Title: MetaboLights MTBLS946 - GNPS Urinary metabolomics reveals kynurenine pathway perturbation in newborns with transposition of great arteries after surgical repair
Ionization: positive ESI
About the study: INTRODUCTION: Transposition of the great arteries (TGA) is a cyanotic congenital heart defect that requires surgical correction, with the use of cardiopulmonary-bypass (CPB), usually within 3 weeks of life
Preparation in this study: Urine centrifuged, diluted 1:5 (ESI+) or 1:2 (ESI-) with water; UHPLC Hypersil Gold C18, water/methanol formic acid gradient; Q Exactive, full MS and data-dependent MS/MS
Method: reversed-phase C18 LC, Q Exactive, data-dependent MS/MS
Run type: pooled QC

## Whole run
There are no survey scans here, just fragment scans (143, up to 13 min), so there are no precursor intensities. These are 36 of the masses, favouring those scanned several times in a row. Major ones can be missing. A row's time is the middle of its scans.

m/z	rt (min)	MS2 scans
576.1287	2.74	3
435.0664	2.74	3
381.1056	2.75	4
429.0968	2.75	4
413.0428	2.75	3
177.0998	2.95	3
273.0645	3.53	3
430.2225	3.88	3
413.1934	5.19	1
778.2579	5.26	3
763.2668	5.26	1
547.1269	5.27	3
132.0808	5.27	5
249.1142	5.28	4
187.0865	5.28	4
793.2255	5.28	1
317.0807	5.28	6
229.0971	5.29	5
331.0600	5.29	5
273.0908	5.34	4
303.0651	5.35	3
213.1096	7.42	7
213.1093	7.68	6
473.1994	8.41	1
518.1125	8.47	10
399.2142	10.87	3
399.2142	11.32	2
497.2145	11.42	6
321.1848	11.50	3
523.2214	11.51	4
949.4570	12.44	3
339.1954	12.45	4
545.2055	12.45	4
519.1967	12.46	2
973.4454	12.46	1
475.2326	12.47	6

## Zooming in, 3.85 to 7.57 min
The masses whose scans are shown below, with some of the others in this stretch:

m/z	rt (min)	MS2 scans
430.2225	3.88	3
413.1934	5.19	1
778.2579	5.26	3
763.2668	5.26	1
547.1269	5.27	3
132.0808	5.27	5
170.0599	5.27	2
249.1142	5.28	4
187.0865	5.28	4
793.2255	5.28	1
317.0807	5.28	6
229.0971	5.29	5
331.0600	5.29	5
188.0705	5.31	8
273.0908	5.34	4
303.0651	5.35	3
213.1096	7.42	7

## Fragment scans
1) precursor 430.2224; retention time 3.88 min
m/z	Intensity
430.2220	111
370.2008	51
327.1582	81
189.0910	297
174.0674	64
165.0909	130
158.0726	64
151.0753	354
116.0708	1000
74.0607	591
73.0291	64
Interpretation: [M]+ of C24H32NO6; best candidate, uncertain: COc1ccc(CC2c3cc(OC)c(OC)cc3CC[N+]2(C)CCC(=O)[O-])cc1OC. Likely class: Isoquinolines and derivatives.
Fragment ions: 73.0291: C3H5O2+ | 74.0607: C3H8NO+ | 116.0708: C5H10NO2+ | 151.0753: C9H11O2+ | 165.0909: C10H13O2+ | 189.0910: C12H13O2+ | 327.1582: C20H23O4+ | 370.2008: C22H28NO4+ | 430.2220: C24H32NO6+ (precursor)
Structure candidates for C24H31NO6 [M]+, most likely first: COc1ccc(CC2c3cc(OC)c(OC)cc3CC[N+]2(C)CCC(=O)[O-])cc1OC 0.50 | something else 0.50

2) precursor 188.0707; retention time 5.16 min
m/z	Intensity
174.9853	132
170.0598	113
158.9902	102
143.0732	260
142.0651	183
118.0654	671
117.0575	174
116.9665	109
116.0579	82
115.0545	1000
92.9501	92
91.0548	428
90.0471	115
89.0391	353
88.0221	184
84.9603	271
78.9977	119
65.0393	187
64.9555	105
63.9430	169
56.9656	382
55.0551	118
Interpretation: Composition C11H10NO2+; not identified further.
Fragment ions: 65.0393: C5H5+ | 89.0391: C7H5+ | 90.0471: C7H6+• | 91.0548: C7H7+ | 115.0545: C9H7+ | 117.0575: C8H7N+• | 118.0654: C8H8N+ | 142.0651: C10H8N+ | 143.0732: C10H9N+• | 170.0598: C11H8NO+

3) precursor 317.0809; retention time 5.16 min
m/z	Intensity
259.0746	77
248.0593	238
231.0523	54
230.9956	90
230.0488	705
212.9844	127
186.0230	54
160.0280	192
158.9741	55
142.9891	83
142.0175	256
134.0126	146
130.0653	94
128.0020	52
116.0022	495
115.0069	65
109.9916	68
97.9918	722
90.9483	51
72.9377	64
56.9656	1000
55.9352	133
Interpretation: Reads as calcium adduct ion (CaC14H17N2O4+).

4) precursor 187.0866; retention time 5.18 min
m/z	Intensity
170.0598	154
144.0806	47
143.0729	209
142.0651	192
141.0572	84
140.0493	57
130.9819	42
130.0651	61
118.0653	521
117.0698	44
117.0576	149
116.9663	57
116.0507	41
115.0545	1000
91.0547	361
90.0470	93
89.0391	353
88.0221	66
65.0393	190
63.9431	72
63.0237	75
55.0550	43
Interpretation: C11H11N2O+; most likely C11H10N2O as [M+H]+. No structure assigned.
Fragment ions: 55.0550: C4H7+ | 63.0237: C5H3+ | 65.0393: C5H5+ | 89.0391: C7H5+ | 91.0547: C7H7+ | 115.0545: C9H7+ | 117.0576: C8H7N+• | 117.0698: C9H9+ | 118.0653: C8H8N+ | 130.0651: C9H8N+ | 140.0493: C10H6N+ | 142.0651: C10H8N+ | 143.0729: C10H9N+• | 144.0806: C10H10N+ | 170.0598: C11H8NO+
Structure candidates for C11H10N2O [M+H]+, most likely first: 3-(1H-indol-3-yl)prop-2-enamide, NC(=O)C=Cc1c[nH]c2ccccc12 0.07 | 4-(1H-indol-3-yl)azetidin-2-one, O=C1CC(c2c[nH]c3ccccc23)N1 0.07 | something else 0.86

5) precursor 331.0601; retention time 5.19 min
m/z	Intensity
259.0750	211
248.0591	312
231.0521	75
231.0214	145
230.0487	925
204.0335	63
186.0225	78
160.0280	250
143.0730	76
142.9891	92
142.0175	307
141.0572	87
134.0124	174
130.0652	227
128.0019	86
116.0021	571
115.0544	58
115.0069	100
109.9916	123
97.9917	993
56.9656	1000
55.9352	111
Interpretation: Reads as calcium adduct ion (CaC14H15N2O5+).

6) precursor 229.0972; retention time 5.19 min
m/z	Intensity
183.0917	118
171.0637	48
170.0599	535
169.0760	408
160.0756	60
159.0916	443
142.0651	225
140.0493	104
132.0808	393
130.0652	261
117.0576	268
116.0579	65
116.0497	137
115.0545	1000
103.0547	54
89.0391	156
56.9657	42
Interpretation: Composition C13H13N2O2+; not identified further. Likely class: Indoles and derivatives.
Fragment ions: 89.0391: C7H5+ | 103.0547: C8H7+ | 115.0545: C9H7+ | 116.0497: C8H6N+ | 130.0652: C9H8N+ | 132.0808: C9H10N+ | 140.0493: C10H6N+ | 142.0651: C10H8N+ | 159.0916: C10H11N2+ | 160.0756: C10H10NO+ | 169.0760: C11H9N2+ | 170.0599: C11H8NO+ | 183.0917: C12H11N2+

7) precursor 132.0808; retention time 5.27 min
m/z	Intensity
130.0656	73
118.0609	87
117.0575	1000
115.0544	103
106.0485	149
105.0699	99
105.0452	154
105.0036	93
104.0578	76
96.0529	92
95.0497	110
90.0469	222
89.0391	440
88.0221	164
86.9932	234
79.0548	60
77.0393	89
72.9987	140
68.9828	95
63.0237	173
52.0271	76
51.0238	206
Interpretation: Composition C9H10N+; not identified further.
Fragment ions: 51.0238: C4H3+ | 63.0237: C5H3+ | 77.0393: C6H5+ | 79.0548: C6H7+ | 89.0391: C7H5+ | 90.0469: C7H6+• | 105.0699: C8H9+ | 115.0544: C9H7+ | 117.0575: C8H7N+•

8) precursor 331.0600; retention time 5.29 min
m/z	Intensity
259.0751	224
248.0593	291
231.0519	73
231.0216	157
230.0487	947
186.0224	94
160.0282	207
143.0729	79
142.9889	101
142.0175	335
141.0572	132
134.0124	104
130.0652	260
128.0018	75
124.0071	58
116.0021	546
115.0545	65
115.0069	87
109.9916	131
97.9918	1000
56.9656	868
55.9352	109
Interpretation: Reads as calcium adduct ion (CaC14H15N2O5+).

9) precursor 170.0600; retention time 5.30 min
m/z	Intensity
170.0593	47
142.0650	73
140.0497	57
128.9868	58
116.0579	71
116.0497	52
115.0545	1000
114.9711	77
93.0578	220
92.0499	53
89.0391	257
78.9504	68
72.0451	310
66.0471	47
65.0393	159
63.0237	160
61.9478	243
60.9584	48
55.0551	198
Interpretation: Comes out with scan 4, and the two masses fit one molecule, C11H10N2O, as [M+H]+ there and [M+H-NH3]+ here. That would make the ion C11H8NO+.
Fragment ions: 63.0237: C5H3+ | 65.0393: C5H5+ | 89.0391: C7H5+ | 115.0545: C9H7+ | 116.0497: C8H6N+ | 140.0497: C10H6N+ | 142.0650: C10H8N+ | 170.0593: C11H8NO+ (precursor)

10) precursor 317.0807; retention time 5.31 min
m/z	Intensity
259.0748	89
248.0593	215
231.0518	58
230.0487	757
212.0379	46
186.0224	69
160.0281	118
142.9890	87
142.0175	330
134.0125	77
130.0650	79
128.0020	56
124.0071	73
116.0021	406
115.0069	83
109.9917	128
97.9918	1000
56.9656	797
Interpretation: Reads as calcium adduct ion (CaC14H17N2O4+).

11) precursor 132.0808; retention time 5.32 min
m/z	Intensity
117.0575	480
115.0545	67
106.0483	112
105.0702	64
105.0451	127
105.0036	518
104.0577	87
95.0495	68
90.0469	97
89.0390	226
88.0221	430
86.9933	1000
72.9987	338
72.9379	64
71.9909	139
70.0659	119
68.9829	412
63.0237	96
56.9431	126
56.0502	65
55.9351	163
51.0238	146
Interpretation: Composition C9H10N+; not identified further. This scan alone may not settle the call. Some main peaks are unassigned, so the spectrum may be mixed.

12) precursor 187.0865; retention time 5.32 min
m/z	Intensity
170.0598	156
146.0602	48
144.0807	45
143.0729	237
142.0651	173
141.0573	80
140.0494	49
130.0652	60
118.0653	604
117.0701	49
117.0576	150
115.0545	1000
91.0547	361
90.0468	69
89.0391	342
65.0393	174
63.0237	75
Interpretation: C11H11N2O+; most likely C11H10N2O as [M+H]+. No structure assigned.
Fragment ions: 63.0237: C5H3+ | 65.0393: C5H5+ | 89.0391: C7H5+ | 91.0547: C7H7+ | 115.0545: C9H7+ | 117.0576: C8H7N+• | 117.0701: C9H9+ | 118.0653: C8H8N+ | 130.0652: C9H8N+ | 140.0494: C10H6N+ | 142.0651: C10H8N+ | 143.0729: C10H9N+• | 144.0807: C10H10N+ | 146.0602: C9H8NO+ | 170.0598: C11H8NO+
Structure candidates for C11H10N2O [M+H]+, most likely first: 4-(1H-indol-3-yl)azetidin-2-one, O=C1CC(c2c[nH]c3ccccc23)N1 0.09 | 3-(1H-indol-3-yl)prop-2-enamide, NC(=O)C=Cc1c[nH]c2ccccc12 0.07 | Oxonoreleagnine, OC1=NCCc2c1[nH]c1ccccc21 0.03 | something else 0.81

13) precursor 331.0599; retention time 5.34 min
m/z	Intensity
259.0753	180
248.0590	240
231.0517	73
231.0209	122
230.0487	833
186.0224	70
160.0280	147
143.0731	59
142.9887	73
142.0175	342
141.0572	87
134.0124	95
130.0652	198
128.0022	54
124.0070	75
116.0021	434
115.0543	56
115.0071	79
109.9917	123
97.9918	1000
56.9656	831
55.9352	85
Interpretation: Reads as calcium adduct ion (CaC14H15N2O5+).

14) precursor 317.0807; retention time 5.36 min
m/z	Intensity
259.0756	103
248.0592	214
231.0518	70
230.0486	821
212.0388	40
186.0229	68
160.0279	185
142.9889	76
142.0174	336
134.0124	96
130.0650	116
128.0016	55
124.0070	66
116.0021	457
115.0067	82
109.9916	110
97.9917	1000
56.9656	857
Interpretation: Reads as calcium adduct ion (CaC14H17N2O4+).

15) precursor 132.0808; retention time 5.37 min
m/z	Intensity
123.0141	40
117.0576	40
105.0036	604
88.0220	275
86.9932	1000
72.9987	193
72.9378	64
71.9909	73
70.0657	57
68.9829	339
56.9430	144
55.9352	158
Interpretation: Composition C9H10N+; not identified further. This scan alone may not settle the call. Some main peaks are unassigned, so the spectrum may be mixed.

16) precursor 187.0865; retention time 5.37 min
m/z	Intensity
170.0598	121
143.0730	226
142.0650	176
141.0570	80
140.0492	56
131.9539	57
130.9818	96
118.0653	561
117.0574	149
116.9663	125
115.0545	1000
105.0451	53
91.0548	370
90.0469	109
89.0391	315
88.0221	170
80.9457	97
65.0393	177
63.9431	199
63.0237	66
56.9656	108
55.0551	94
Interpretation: C11H11N2O+; most likely C11H10N2O as [M+H]+. No structure assigned. This scan alone may not settle the call.
Fragment ions: 55.0551: C4H7+ | 63.0237: C5H3+ | 65.0393: C5H5+ | 89.0391: C7H5+ | 90.0469: C7H6+• | 91.0548: C7H7+ | 105.0451: C6H5N2+ | 115.0545: C9H7+ | 117.0574: C8H7N+• | 118.0653: C8H8N+ | 140.0492: C10H6N+ | 142.0650: C10H8N+ | 143.0730: C10H9N+• | 170.0598: C11H8NO+
Structure candidates for C11H10N2O [M+H]+, most likely first: 4-(1H-indol-3-yl)azetidin-2-one, O=C1CC(c2c[nH]c3ccccc23)N1 0.07 | 3-(1H-indol-3-yl)prop-2-enamide, NC(=O)C=Cc1c[nH]c2ccccc12 0.06 | Oxonoreleagnine, OC1=NCCc2c1[nH]c1ccccc21 0.03 | something else 0.84

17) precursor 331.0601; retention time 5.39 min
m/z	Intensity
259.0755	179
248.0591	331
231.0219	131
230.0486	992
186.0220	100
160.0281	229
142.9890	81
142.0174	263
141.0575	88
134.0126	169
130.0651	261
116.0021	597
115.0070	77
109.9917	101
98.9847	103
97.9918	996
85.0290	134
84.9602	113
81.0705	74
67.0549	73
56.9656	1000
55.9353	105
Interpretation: Reads as calcium adduct ion (CaC14H15N2O5+).

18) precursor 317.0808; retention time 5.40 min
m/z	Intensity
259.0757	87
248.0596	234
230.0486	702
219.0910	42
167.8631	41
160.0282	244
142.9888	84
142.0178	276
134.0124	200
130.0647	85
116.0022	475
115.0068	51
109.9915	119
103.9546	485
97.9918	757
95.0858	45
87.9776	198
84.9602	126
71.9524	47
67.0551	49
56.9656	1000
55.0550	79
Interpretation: Reads as calcium adduct ion (CaC14H17N2O4+).

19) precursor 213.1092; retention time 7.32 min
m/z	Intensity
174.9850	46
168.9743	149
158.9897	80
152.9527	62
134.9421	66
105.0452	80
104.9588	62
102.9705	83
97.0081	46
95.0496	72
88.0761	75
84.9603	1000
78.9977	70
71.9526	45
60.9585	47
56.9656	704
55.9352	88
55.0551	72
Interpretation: Tentative composition C9H18NaO4+. The call may need more than this one scan. Some main peaks are unassigned, so the spectrum may be mixed.

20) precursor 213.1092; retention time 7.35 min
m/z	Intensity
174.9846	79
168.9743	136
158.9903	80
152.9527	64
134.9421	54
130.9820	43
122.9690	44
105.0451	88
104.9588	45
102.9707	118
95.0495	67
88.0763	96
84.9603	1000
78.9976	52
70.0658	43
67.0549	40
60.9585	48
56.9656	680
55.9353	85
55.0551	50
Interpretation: Tentative composition C9H18NaO4+. The call may need more than this one scan. Some main peaks are unassigned, so the spectrum may be mixed.

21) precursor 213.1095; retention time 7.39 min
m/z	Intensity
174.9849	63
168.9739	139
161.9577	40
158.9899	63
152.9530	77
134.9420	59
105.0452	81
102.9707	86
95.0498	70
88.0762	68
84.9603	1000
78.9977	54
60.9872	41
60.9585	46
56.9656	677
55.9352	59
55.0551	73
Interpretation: Tentative composition C9H18NaO4+. The call may need more than this one scan. Some main peaks are unassigned, so the spectrum may be mixed.

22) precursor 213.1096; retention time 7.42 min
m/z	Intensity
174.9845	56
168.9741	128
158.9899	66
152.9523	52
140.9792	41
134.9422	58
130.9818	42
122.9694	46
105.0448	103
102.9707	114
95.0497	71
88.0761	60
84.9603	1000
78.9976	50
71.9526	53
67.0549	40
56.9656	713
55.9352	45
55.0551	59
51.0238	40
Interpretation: Tentative composition C9H18NaO4+. The call may need more than this one scan. Some main peaks are unassigned, so the spectrum may be mixed.

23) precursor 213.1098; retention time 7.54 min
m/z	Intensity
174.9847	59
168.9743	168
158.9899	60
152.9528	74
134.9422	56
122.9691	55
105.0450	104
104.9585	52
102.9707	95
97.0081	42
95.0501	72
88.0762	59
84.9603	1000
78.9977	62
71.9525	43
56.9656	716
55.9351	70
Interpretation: Tentative composition C9H18NaO4+. The call may need more than this one scan. Some main peaks are unassigned, so the spectrum may be mixed.

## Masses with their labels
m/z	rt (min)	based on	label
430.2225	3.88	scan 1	tentatively COc1ccc(CC2c3cc(OC)c(OC)cc3CC[N+]2(C)CCC(=O)[O-])cc1OC, C24H32NO6 [M]+
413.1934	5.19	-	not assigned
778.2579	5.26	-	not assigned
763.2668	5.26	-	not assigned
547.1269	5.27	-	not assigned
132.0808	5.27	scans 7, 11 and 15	C9H10N+
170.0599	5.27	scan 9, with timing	probably [M+H-NH3]+ of the molecule that gives 187.0865 (C11H10N2O)
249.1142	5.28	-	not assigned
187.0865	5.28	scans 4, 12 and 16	probably C11H10N2O [M+H]+
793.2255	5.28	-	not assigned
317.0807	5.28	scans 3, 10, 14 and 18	probably a calcium adduct ion
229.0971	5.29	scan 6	C13H13N2O2+
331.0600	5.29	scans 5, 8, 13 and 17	probably a calcium adduct ion
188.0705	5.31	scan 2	C11H10NO2+
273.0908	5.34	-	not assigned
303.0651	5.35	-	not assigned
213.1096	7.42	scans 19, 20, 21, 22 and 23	tentatively C9H18NaO4+ (the spectrum may be mixed)

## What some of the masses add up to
- At 5.28 min, 2 masses probably come from one molecule, C11H10N2O: 187.0865 [M+H]+ and 170.0599 [M+H-NH3]+.